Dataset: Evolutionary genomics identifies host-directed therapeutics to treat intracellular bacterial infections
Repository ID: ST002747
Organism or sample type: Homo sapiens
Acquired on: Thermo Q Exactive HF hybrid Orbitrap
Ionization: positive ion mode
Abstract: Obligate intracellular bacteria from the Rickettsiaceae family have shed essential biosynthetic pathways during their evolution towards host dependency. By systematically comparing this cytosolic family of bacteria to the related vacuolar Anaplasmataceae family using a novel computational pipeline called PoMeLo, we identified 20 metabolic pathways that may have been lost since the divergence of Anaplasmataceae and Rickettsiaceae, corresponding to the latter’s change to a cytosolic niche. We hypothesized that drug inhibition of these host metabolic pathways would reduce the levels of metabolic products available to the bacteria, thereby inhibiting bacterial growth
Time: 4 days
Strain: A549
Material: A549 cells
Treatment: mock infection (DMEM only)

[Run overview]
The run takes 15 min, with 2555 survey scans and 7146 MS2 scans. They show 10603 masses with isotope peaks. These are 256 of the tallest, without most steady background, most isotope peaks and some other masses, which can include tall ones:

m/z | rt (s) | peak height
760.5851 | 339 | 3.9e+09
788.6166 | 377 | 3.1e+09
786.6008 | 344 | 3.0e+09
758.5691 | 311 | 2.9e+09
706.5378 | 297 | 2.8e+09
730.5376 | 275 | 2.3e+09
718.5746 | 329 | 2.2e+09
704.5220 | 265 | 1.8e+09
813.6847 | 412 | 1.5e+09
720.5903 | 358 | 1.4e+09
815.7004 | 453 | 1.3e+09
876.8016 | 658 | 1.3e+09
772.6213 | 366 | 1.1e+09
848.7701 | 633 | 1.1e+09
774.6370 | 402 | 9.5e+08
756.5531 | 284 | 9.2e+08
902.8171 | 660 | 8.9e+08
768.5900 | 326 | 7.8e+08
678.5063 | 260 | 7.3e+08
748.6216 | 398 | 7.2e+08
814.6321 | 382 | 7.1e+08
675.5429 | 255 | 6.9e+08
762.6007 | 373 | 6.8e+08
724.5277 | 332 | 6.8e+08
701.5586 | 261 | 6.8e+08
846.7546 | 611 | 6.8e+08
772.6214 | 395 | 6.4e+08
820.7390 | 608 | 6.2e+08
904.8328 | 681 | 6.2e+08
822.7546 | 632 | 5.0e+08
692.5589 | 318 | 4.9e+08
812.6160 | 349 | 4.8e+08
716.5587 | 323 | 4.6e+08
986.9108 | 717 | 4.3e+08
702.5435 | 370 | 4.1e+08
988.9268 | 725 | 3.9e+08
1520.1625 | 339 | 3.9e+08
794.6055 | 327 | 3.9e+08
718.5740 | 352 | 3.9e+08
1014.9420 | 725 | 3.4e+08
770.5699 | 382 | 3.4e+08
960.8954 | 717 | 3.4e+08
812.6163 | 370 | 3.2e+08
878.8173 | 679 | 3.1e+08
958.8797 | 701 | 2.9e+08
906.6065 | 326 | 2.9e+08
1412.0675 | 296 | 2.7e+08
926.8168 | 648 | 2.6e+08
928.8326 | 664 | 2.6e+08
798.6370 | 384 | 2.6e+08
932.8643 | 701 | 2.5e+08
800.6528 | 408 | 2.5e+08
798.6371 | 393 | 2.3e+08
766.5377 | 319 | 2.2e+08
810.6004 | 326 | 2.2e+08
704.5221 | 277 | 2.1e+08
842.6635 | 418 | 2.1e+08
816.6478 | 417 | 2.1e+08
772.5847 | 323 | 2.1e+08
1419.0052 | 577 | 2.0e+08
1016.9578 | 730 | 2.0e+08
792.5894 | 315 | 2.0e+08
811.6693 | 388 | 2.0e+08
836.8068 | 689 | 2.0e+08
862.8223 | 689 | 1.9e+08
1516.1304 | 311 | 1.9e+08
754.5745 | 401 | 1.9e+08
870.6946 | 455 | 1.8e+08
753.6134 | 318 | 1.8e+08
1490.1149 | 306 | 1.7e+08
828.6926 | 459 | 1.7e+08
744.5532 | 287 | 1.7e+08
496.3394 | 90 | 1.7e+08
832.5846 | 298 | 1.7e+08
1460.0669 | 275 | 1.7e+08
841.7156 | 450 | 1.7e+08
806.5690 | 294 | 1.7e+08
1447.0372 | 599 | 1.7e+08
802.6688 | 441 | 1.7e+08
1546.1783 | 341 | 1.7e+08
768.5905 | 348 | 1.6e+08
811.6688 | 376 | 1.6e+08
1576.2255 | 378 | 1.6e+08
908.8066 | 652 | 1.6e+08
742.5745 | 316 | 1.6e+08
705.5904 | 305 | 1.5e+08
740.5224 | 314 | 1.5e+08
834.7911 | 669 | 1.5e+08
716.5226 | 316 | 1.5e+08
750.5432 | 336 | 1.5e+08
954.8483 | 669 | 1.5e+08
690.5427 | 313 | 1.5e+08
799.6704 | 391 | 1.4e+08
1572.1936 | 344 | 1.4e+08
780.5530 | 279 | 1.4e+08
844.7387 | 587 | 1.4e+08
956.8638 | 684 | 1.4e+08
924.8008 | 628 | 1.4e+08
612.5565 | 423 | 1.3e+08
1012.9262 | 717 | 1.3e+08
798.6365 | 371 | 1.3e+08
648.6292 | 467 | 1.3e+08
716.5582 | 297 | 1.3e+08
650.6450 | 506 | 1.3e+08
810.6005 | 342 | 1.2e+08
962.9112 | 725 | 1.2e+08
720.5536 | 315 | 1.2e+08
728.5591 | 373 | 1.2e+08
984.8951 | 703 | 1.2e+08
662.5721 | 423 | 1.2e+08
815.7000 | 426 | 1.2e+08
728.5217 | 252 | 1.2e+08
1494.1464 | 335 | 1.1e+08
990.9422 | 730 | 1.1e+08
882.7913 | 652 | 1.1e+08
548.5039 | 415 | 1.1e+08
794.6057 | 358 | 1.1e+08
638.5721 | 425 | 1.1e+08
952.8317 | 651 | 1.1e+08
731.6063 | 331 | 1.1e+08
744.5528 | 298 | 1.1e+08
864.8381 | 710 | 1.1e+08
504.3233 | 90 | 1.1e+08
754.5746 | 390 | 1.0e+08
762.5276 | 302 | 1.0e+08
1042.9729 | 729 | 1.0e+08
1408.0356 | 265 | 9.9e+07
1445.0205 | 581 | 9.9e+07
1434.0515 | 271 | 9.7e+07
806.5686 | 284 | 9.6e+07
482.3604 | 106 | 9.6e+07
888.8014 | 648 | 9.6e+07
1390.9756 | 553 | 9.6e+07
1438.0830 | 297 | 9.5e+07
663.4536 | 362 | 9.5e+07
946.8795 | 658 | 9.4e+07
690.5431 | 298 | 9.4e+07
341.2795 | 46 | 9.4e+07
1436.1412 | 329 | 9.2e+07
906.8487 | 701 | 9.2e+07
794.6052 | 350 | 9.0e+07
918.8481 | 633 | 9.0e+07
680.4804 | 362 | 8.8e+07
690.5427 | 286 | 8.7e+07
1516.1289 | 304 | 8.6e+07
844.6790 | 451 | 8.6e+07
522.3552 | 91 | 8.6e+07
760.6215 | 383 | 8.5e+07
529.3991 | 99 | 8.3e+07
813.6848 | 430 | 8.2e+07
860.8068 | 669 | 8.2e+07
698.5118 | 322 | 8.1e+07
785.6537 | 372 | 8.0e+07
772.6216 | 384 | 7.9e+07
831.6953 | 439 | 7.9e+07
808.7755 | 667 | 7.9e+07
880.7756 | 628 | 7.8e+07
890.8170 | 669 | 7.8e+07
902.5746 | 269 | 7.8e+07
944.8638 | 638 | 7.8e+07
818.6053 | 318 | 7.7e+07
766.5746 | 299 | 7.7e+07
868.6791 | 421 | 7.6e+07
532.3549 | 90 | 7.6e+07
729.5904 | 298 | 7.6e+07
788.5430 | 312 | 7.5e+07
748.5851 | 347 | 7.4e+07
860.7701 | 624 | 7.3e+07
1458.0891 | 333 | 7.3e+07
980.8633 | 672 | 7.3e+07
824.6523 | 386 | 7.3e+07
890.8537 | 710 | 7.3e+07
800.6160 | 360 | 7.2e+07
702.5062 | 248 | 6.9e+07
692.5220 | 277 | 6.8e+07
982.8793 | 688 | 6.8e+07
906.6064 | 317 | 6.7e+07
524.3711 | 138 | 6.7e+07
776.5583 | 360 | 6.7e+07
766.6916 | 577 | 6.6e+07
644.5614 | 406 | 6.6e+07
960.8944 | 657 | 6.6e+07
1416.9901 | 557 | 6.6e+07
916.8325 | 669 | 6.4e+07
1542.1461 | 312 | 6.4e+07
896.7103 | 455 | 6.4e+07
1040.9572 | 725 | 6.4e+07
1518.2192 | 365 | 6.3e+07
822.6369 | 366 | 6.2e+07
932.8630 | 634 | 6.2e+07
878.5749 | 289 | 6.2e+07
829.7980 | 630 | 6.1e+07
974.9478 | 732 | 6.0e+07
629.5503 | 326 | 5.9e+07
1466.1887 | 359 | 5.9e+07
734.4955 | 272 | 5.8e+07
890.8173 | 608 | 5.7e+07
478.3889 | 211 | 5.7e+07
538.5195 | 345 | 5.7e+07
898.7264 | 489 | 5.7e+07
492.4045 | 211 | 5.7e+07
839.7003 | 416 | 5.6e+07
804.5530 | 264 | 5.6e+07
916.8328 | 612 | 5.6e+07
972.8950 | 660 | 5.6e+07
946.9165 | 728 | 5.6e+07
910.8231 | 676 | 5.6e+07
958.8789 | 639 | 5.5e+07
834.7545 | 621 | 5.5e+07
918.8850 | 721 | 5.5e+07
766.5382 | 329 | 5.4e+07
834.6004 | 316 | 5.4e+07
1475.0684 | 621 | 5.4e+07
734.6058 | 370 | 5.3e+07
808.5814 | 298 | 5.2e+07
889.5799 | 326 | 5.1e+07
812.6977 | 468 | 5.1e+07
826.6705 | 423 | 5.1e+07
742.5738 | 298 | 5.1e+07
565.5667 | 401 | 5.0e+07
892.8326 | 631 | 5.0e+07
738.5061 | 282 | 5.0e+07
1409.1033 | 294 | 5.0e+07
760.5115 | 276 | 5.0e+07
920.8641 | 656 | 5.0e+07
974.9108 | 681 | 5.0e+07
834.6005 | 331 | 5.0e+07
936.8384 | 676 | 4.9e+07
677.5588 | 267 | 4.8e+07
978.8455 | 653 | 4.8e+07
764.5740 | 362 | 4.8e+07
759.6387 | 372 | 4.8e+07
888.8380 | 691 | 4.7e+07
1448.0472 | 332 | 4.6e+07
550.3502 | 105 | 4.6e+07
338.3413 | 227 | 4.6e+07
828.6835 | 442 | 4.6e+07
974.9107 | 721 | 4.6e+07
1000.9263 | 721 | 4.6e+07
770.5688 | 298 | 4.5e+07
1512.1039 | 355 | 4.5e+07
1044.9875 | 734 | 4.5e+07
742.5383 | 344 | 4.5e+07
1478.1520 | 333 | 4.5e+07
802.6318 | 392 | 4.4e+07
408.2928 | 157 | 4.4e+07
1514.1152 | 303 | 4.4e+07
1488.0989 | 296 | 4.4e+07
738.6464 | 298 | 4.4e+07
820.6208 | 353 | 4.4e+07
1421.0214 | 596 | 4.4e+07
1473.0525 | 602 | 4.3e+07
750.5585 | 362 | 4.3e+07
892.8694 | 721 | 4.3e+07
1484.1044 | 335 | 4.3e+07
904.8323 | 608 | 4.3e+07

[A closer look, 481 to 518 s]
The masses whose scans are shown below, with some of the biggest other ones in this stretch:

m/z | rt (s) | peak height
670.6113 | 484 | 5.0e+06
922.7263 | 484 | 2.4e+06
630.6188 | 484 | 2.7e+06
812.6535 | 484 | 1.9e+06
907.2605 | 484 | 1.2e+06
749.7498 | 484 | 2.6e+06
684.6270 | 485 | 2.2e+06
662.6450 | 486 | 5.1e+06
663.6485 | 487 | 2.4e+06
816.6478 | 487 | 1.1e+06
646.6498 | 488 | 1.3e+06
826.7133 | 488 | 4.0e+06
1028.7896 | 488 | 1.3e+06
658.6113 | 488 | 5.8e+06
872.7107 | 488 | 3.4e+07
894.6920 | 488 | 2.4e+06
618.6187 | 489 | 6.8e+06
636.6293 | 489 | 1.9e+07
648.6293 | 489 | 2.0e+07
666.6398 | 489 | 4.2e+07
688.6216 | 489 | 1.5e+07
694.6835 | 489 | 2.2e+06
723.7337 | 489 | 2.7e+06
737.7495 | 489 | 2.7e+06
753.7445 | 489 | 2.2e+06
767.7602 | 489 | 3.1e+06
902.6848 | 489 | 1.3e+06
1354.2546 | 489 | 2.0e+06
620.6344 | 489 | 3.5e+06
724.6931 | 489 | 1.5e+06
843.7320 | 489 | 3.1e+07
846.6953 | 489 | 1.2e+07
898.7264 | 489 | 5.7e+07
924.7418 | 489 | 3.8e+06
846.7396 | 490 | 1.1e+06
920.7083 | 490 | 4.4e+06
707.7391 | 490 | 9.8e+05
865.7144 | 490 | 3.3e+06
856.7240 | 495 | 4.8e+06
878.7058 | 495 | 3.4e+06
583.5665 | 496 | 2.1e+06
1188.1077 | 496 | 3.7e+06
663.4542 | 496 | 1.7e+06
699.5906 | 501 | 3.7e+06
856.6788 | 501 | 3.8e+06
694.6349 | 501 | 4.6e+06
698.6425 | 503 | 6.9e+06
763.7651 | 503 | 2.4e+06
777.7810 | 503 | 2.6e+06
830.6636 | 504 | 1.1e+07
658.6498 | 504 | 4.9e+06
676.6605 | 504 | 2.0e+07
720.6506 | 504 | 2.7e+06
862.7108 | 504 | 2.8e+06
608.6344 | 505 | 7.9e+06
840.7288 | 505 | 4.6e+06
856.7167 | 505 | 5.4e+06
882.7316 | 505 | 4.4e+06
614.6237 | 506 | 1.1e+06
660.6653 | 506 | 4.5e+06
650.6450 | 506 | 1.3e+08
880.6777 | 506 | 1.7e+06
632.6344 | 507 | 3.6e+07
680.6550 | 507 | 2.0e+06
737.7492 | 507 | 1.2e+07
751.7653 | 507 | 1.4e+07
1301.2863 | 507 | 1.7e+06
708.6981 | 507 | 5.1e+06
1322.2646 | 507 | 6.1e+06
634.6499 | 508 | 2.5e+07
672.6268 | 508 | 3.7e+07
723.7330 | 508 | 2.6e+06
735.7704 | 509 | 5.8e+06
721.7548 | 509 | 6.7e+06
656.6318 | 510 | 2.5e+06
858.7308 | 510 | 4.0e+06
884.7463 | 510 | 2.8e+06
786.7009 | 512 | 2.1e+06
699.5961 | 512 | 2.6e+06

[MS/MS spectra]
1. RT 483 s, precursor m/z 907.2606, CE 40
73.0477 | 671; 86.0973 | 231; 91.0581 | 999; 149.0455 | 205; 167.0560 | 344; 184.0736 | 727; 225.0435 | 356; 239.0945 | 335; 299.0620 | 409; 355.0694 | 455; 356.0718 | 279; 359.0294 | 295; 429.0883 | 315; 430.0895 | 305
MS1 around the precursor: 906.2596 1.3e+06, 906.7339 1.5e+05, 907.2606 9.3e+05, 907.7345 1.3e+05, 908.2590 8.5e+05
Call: Likely siloxane background ion. Confidence 0.95.

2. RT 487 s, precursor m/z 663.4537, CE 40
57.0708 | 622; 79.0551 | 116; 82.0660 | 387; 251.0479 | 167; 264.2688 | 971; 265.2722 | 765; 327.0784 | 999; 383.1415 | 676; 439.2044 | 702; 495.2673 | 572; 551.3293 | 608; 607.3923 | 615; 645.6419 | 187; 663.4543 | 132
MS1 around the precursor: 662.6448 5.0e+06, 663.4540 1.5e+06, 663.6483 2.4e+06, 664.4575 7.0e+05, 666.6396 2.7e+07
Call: Low-mass fragments fit 82.0660 C5H8N+, 79.0551 C6H7+. The spectrum may be mixed.

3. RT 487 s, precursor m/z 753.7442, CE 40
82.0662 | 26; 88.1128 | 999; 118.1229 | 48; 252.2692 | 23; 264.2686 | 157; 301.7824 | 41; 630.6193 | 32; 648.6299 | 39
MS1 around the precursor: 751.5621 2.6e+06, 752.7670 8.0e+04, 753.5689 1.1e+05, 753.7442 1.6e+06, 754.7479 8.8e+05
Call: Candidate ion formulas, none certain: C47H97N2O4+, score 0.57. Assuming C47H97N2O4+: fragment formulas: 118.1229 C6H16NO+, 88.1128 C5H14N+.

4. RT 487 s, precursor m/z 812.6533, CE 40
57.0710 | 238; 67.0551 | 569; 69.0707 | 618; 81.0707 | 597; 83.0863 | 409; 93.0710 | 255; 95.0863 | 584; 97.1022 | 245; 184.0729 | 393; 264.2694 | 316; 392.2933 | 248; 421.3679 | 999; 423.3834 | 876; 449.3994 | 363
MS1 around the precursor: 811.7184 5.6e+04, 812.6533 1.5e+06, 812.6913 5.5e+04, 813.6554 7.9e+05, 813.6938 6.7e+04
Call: Ion formula probably C47H91NO7P+. Confidence 0.77.
Peaks:
- 392.2933 C20H43NO4P+
- 264.2694 C18H34N+
- 97.1022 C7H13+
- 95.0863 C7H11+
- 93.0710 C7H9+
- 83.0863 C6H11+
- 81.0707 C6H9+
- 69.0707 C5H9+
- 67.0551 C5H7+
- 57.0710 C4H9+

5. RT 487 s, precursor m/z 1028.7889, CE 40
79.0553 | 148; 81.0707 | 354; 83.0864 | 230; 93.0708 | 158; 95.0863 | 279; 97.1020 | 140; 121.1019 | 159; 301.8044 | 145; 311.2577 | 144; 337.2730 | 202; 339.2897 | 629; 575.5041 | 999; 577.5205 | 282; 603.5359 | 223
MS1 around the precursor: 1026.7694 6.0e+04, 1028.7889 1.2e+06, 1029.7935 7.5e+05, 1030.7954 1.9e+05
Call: Low-mass fragments fit 121.1019 C9H13+, 97.1020 C7H13+, 95.0863 C7H11+, 93.0708 C7H9+, 83.0864 C6H11+, 81.0707 C6H9+, 79.0553 C6H7+.

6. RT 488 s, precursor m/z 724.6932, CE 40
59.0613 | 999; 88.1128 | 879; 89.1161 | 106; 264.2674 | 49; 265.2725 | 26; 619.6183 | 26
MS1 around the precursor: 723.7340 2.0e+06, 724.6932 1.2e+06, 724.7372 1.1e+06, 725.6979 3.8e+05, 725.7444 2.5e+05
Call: Low-mass fragments fit 88.1128 C5H14N+, 59.0613 C2H7N2+.

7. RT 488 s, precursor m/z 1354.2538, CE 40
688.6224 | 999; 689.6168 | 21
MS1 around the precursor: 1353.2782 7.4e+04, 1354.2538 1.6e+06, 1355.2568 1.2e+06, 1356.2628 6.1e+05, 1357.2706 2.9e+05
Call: Ion formula C84H166N2NaO8+; adduct and structure open. This ion alone may not settle the call. Some main peaks are unassigned, so the spectrum may be mixed.

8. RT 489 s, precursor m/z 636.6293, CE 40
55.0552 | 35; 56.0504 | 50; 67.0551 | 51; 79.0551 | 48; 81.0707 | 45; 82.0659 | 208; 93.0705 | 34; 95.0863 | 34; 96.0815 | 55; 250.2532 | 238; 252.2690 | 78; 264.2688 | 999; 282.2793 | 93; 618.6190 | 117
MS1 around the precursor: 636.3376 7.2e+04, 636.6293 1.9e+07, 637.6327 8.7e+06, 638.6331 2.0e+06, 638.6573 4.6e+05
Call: Lipid: Cer 18:1;O2/23:0 (C41H81NO3, [M+H]+).
Peaks:
- 96.0815 C6H10N+
- 82.0659 C5H8N+
- 81.0707 C6H9+
- 79.0551 C6H7+
- 67.0551 C5H7+
- 56.0504 C3H6N+

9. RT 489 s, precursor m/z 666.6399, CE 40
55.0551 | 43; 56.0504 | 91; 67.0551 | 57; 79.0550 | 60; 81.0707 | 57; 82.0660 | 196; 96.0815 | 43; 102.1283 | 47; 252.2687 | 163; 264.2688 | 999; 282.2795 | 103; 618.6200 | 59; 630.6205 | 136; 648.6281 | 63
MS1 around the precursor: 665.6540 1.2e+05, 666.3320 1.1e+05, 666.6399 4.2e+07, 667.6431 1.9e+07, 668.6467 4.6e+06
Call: Ion formula C42H84NO4+; adduct and structure open.

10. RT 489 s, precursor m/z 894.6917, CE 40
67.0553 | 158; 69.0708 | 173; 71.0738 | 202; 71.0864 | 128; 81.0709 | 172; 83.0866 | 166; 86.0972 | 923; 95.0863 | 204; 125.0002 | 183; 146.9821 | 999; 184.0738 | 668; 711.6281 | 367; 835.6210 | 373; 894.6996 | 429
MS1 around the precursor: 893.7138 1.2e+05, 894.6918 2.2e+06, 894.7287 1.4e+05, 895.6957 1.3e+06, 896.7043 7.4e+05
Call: Ion C50H98NNaO8P+, likely [M+Na]+ of C50H98NO8P; structure open. Confidence 0.79. Likely class: Glycerophospholipids.
Peaks:
- 894.6996 precursor
- 835.6210 C47H89NaO8P+ (loss of C3H9N)
- 711.6281 C45H84NaO4+
- 146.9821 C2H5NaO4P+
- 95.0863 C7H11+
- 86.0972 C5H12N+
- 83.0866 C6H11+
- 81.0709 C6H9+
- 71.0864 C5H11+
- 69.0708 C5H9+
- 67.0553 C5H7+

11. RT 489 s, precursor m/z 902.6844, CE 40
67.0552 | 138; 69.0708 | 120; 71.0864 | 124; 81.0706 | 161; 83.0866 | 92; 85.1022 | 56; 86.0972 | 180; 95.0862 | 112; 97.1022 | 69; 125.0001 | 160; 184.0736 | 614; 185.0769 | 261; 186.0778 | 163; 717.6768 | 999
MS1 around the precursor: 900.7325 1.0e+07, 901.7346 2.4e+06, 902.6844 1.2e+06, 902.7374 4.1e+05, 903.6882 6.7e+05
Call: Lipid: PS 44:1 (C50H96NO10P, [M+H]+).
Peaks:
- 97.1022 C7H13+
- 95.0862 C7H11+
- 85.1022 C6H13+
- 83.0866 C6H11+
- 81.0706 C6H9+
- 71.0864 C5H11+
- 69.0708 C5H9+
- 67.0552 C5H7+

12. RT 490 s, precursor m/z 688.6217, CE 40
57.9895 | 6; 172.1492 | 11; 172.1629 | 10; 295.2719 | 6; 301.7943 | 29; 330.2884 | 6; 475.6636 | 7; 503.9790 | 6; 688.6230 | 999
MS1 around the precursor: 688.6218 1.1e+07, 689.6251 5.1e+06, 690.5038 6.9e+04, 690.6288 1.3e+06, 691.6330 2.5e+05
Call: Elutes with scan 9, and the two masses fit one molecule, C42H83NO4, as [M+H]+ there and [M+Na]+ here. That would make the ion C42H83NNaO4+.

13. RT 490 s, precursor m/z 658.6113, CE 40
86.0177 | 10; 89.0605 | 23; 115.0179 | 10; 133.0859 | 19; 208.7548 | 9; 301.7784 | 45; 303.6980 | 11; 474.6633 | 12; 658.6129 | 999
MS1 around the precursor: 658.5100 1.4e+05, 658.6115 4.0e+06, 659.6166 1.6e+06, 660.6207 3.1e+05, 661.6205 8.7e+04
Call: Appears at about the same time as scan 8, and together they fit one molecule, C41H81NO3, as [M+H]+ there and [M+Na]+ here. That would make the ion C41H81NNaO3+.

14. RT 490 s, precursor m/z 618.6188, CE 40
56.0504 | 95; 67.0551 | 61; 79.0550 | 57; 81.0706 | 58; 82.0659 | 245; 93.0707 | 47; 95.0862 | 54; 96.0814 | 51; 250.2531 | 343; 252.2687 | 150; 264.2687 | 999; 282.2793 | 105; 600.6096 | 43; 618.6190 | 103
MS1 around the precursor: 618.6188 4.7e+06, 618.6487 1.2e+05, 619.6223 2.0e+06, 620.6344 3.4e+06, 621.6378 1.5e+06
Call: Elutes with scan 8, and the two masses fit one molecule, C41H81NO3, as [M+H]+ there and [M+H-H2O]+ here. So this ion is probably C41H80NO2+.

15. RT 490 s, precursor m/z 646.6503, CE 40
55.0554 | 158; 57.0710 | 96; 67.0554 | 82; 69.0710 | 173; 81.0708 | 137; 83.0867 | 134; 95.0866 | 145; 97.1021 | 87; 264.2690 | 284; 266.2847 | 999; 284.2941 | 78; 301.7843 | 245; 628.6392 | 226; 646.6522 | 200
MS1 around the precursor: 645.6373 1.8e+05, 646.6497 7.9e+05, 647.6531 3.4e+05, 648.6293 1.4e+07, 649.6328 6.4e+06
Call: Ion formula probably C43H84NO2+.

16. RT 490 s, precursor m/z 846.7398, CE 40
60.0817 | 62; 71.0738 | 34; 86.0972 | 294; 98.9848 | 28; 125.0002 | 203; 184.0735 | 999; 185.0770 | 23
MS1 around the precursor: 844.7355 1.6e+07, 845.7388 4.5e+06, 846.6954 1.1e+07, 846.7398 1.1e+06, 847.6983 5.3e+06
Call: Low-mass fragments fit 86.0972 C5H12N+, 60.0817 C3H10N+. The spectrum may be mixed.

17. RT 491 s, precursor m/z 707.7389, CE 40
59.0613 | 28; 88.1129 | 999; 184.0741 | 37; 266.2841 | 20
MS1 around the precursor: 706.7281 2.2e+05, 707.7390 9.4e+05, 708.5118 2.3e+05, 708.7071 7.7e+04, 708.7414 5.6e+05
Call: Low-mass fragments fit 88.1129 C5H14N+. Candidate ion formulas, none certain: C46H95N2O2+, score 0.84. The first would be C46H94N2O2 as [M+H]+.

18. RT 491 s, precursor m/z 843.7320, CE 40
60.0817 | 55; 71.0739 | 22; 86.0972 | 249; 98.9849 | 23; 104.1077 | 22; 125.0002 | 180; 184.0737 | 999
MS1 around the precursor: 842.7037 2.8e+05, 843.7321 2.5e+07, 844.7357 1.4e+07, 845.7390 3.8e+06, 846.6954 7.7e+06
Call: Level 3: SM 44:1;O2 | C49H99N2O6P | [M+H]+. Sum composition; the individual chains are not resolved.
Peaks:
- 184.0737 C5H15NO4P+
- 125.0002 C2H6O4P+
- 86.0972 C5H12N+
- 60.0817 C3H10N+

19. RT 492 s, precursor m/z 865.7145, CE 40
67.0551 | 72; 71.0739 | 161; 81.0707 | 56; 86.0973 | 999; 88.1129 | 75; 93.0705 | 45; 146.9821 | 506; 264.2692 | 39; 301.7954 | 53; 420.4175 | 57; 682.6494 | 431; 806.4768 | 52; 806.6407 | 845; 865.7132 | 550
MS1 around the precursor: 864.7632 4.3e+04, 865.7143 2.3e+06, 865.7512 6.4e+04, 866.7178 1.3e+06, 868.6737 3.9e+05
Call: Elutes with scan 18, and together they fit one molecule, C49H99N2O6P, as [M+H]+ there and [M+Na]+ here. Without that clue: Low-mass fragments fit 88.1129 C5H14N+, 86.0973 C5H12N+, 81.0707 C6H9+, 67.0551 C5H7+. Commonly read as 86.0973 (leucine or isoleucine immonium), though other structures fit.

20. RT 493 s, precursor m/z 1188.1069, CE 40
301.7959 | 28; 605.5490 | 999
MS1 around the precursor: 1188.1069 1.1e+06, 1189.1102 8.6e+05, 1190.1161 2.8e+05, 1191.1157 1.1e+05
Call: Ion formula probably C74H148NaO8+. This ion alone may not settle the call. Some main peaks are unassigned, so the spectrum may be mixed.

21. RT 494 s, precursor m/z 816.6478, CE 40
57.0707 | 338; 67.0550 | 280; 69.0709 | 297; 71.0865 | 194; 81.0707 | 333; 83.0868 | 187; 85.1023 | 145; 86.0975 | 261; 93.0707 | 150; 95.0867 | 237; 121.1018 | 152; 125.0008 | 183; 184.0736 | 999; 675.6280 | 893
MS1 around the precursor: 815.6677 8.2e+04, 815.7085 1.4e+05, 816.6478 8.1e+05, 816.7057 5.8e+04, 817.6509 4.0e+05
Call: Ion formula C46H91NO8P+; adduct and structure open. Confidence 0.97. Likely class: Glycerophospholipids.
Peaks:
- 184.0736 C5H15NO4P+
- 125.0008 C2H6O4P+
- 121.1018 C9H13+
- 95.0867 C7H11+
- 93.0707 C7H9+
- 86.0975 C5H12N+
- 85.1023 C6H13+
- 83.0868 C6H11+
- 81.0707 C6H9+
- 71.0865 C5H11+
- 69.0709 C5H9+
- 67.0550 C5H7+
- 57.0707 C4H9+

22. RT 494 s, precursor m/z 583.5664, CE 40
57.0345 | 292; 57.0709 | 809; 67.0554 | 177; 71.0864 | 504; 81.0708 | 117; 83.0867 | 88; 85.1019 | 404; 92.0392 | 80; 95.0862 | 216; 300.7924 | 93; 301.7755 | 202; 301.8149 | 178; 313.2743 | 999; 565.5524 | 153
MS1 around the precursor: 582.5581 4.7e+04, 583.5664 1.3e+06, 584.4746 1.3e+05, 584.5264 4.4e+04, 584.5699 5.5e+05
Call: Ion formula C37H75O4+; adduct and structure open. Confidence 1.00. Likely class: Glycerolipids.
Peaks:
- 95.0862 C7H11+
- 85.1019 C6H13+
- 83.0867 C6H11+
- 81.0708 C6H9+
- 71.0864 C5H11+
- 67.0554 C5H7+
- 57.0709 C4H9+
- 57.0345 C3H5O+

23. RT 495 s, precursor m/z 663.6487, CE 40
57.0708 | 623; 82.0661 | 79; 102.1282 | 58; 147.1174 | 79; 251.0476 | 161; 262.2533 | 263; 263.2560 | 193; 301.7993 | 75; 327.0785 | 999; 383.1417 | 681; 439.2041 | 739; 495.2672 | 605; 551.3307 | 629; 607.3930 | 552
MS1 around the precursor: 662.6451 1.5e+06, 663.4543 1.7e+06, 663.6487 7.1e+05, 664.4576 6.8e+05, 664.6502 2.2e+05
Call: Ion formula C43H84NO3+; adduct and structure open. The selected precursor is its M+1 isotope peak. The spectrum may be mixed.

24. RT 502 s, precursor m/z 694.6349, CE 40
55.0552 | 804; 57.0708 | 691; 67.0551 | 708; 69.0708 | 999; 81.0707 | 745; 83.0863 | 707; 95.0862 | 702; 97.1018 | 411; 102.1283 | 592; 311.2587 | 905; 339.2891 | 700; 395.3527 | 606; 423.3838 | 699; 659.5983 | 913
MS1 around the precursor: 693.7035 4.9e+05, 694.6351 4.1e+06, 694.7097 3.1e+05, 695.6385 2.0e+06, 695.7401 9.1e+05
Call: Ion formula C43H84NO5+; adduct and structure open. Confidence 0.99. Likely class: Glycerolipids.
Peaks:
- 97.1018 C7H13+
- 95.0862 C7H11+
- 83.0863 C6H11+
- 81.0707 C6H9+
- 69.0708 C5H9+
- 67.0551 C5H7+
- 57.0708 C4H9+
- 55.0552 C4H7+

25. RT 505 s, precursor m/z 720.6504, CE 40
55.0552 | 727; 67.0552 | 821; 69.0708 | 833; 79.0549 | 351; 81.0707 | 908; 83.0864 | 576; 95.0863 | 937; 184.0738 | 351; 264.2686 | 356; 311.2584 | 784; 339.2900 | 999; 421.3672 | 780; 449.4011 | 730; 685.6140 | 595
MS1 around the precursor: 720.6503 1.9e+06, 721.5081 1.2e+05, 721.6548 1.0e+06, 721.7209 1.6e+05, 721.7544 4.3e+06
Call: Fragments are those of a diacylglycerol. Mass fits DG 42:3, C45H82O5, as [M+NH4]+.
Peaks:
- 449.4011 C29H53O3+
- 95.0863 C7H11+
- 83.0864 C6H11+
- 81.0707 C6H9+
- 79.0549 C6H7+
- 69.0708 C5H9+
- 67.0552 C5H7+
- 55.0552 C4H7+

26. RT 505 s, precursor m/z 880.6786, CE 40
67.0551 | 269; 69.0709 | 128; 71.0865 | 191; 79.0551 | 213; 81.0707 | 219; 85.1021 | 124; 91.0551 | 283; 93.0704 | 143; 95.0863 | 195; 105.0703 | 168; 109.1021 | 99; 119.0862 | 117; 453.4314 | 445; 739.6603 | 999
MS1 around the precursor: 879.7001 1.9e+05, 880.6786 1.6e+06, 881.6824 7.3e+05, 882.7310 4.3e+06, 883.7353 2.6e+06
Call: [M+H]+ of PE 46:4, C51H94NO8P (rule-based lipid annotation).
Peaks:
- 453.4314 C29H57O3+
- 119.0862 C9H11+
- 109.1021 C8H13+
- 105.0703 C8H9+
- 95.0863 C7H11+
- 93.0704 C7H9+
- 91.0551 C7H7+
- 85.1021 C6H13+
- 81.0707 C6H9+
- 79.0551 C6H7+
- 71.0865 C5H11+
- 69.0709 C5H9+
- 67.0551 C5H7+

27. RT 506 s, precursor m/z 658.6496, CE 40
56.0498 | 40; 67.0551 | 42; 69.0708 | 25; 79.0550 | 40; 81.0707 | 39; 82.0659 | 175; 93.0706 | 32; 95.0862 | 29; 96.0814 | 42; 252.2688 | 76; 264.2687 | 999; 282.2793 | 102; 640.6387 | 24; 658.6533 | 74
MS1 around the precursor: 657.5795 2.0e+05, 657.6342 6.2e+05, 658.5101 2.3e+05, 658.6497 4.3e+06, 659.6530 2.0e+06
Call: Fragments are those of a ceramide. Mass fits Cer 18:1;O2/26:1, C44H85NO3, as [M+H-H2O]+.
Peaks:
- 658.6533 precursor
- 96.0814 C6H10N+
- 82.0659 C5H8N+
- 67.0551 C5H7+

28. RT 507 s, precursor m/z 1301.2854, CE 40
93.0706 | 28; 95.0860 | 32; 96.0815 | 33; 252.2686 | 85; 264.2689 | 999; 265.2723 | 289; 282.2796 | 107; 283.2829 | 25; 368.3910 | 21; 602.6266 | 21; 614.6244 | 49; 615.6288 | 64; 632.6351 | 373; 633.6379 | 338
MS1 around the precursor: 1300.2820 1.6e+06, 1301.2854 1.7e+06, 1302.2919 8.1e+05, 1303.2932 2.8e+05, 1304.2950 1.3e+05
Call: Ion formula C84H167N2O6+; adduct and structure open. The selected precursor is its M+1 isotope peak.

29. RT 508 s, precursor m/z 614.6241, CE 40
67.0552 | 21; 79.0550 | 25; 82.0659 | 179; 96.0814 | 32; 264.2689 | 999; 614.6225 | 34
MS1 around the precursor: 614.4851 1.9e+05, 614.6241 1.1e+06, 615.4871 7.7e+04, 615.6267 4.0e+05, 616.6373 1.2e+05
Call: Ion formula probably C42H80NO+. This ion alone may not settle the call.

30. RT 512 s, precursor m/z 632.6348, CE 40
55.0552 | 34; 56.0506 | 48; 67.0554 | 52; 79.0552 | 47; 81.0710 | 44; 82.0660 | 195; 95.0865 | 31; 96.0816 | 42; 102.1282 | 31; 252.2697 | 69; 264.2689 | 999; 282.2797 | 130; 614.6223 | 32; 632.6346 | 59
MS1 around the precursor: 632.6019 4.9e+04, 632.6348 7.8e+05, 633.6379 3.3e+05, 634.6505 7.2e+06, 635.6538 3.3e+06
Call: Level 3: Cer 18:1;O2/24:0 | C42H83NO3 | [M+H-H2O]+.
Peaks:
- 632.6346 precursor
- 252.2697 C17H34N+
- 96.0816 C6H10N+
- 82.0660 C5H8N+
- 81.0710 C6H9+
- 79.0552 C6H7+
- 67.0554 C5H7+
- 56.0506 C3H6N+

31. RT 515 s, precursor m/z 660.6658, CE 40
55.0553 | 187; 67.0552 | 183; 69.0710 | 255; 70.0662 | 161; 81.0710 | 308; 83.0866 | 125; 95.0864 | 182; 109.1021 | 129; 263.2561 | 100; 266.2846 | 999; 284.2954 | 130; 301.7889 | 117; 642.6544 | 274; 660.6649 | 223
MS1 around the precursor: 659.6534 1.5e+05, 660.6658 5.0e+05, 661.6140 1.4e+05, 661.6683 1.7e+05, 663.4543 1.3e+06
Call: Ion formula C44H86NO2+; adduct and structure open.

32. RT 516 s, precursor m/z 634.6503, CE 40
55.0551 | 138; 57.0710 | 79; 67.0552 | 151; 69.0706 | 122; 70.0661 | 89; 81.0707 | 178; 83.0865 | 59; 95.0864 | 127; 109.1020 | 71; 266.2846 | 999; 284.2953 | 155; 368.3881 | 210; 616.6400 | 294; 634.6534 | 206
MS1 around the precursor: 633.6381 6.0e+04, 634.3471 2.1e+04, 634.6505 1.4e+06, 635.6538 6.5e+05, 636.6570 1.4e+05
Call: Ion formula C42H84NO2+; adduct and structure open.

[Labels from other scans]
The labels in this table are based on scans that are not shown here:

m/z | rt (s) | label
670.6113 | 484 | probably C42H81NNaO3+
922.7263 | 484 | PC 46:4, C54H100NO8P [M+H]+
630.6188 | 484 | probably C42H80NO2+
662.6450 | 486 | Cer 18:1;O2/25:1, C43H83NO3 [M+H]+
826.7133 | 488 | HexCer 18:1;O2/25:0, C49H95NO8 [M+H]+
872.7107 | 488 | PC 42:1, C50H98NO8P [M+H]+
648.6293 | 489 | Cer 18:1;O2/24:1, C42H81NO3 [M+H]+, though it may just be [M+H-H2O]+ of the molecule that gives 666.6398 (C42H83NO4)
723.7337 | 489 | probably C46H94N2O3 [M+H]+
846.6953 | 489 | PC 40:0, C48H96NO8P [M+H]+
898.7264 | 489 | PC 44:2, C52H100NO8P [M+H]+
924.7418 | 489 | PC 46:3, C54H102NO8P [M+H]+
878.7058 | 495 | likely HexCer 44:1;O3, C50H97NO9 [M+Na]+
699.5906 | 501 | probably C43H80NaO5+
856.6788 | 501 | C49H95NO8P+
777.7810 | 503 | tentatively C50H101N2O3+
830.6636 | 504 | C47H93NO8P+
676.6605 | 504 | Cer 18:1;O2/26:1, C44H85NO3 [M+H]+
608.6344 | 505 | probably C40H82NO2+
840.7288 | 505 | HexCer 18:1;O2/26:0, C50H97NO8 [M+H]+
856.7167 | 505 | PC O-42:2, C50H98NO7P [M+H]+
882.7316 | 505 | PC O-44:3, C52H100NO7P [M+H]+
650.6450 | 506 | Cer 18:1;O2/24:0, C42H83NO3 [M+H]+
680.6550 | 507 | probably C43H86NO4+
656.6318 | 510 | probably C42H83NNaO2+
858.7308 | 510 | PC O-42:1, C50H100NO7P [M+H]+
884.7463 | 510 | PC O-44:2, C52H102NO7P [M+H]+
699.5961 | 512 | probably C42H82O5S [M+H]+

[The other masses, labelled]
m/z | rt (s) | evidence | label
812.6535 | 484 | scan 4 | tentatively C47H91NO7P+
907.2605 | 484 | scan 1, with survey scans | probably an isotope peak of 906.2597
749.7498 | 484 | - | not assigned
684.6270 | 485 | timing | probably [M+Na]+ of the molecule that gives 662.6450 (Cer 18:1;O2/25:1)
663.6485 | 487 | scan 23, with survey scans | probably an isotope peak of 662.6450
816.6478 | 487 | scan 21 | C46H91NO8P+
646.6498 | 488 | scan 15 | tentatively C43H84NO2+
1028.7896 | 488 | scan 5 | not assigned
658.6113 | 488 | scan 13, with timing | probably [M+Na]+ of the molecule that gives 636.6293 (Cer 18:1;O2/23:0)
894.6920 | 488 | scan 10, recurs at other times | probably C50H98NO8P [M+Na]+ (perhaps background, or a peak's tail)
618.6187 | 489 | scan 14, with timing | probably [M+H-H2O]+ of the molecule that gives 636.6293 (Cer 18:1;O2/23:0)
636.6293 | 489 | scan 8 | Cer 18:1;O2/23:0, C41H81NO3 [M+H]+
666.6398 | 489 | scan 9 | probably C42H84NO4+, which with 688.6216 and 1354.2546 fits [M+H]+ of C42H83NO4
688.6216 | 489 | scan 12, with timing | probably [M+Na]+ of the molecule that gives 666.6398 (C42H83NO4)
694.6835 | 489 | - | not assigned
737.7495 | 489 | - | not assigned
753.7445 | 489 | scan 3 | not assigned
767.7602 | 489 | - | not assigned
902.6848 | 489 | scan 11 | PS 44:1, C50H96NO10P [M+H]+
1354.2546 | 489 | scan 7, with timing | probably [2M+Na]+ of the molecule that gives 666.6398 (C42H83NO4)
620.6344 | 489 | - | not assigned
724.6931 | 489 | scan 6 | not assigned
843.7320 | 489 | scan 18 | SM 44:1;O2, C49H99N2O6P [M+H]+
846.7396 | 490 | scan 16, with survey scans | probably an isotope peak of 843.7320
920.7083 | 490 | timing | probably [M+Na]+ of the molecule that gives 898.7264 (PC 44:2)
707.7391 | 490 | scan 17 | not assigned
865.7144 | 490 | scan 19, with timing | probably [M+Na]+ of the molecule that gives 843.7320 (SM 44:1;O2)
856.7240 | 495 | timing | probably [M+H]+ of the molecule that gives 878.7058 (likely HexCer 44:1;O3)
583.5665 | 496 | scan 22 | C37H75O4+
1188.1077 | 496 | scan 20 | tentatively C74H148NaO8+ (the spectrum may be mixed)
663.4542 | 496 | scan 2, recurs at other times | not assigned (perhaps background, or a peak's tail)
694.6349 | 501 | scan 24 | C43H84NO5+
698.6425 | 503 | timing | probably [M+Na]+ of the molecule that gives 676.6605 (Cer 18:1;O2/26:1)
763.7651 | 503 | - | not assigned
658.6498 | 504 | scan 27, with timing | probably [M+H-H2O]+ of the molecule that gives 676.6605 (Cer 18:1;O2/26:1)
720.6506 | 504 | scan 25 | DG 42:3, C45H82O5 [M+NH4]+
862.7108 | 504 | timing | probably [M+Na]+ of the molecule that gives 840.7288 (HexCer 18:1;O2/26:0)
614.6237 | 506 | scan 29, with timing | probably [M+H-2H2O]+ of the molecule that gives 650.6450 (Cer 18:1;O2/24:0)
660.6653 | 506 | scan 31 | probably C44H86NO2+
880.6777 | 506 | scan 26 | PE 46:4, C51H94NO8P [M+H]+
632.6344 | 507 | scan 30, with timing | probably [M+H-H2O]+ of the molecule that gives 650.6450 (Cer 18:1;O2/24:0)
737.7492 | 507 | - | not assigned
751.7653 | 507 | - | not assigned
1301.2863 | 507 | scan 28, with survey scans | probably an isotope peak of 1300.2830
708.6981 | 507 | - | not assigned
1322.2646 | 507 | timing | probably [2M+Na]+ of the molecule that gives 650.6450 (Cer 18:1;O2/24:0)
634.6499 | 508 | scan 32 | probably C42H84NO2+
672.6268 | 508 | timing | probably [M+Na]+ of the molecule that gives 650.6450 (Cer 18:1;O2/24:0)
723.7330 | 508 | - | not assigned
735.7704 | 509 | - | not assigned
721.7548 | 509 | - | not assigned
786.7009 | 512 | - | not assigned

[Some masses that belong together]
- At 486 s, 2 masses probably come from one molecule, Cer 18:1;O2/25:1 (C43H83NO3): 662.6450 [M+H]+ and 684.6270 [M+Na]+.
- At 489 s, 3 masses probably come from one molecule, Cer 18:1;O2/23:0 (C41H81NO3): 636.6293 [M+H]+, 658.6113 [M+Na]+ and 618.6187 [M+H-H2O]+.
- At 489 s, 3 masses probably come from one molecule, C42H83NO4: 666.6398 [M+H]+, 688.6216 [M+Na]+ and 1354.2546 [2M+Na]+.
- At 489 s, 2 masses probably come from one molecule, SM 44:1;O2 (C49H99N2O6P): 843.7320 [M+H]+ and 865.7144 [M+Na]+.
- At 489 s, 2 masses probably come from one molecule, PC 44:2 (C52H100NO8P): 898.7264 [M+H]+ and 920.7083 [M+Na]+.
- At 495 s, 2 masses probably come from one molecule, likely HexCer 44:1;O3 (C50H97NO9): 878.7058 [M+Na]+ and 856.7240 [M+H]+.
- At 504 s, 3 masses probably come from one molecule, Cer 18:1;O2/26:1 (C44H85NO3): 676.6605 [M+H]+, 698.6425 [M+Na]+ and 658.6498 [M+H-H2O]+.
- At 505 s, 2 masses probably come from one molecule, HexCer 18:1;O2/26:0 (C50H97NO8): 840.7288 [M+H]+ and 862.7108 [M+Na]+.
- At 506 s, 5 masses probably come from one molecule, Cer 18:1;O2/24:0 (C42H83NO3): 650.6450 [M+H]+, 672.6268 [M+Na]+, 632.6344 [M+H-H2O]+, 614.6237 [M+H-2H2O]+ and 1322.2646 [2M+Na]+.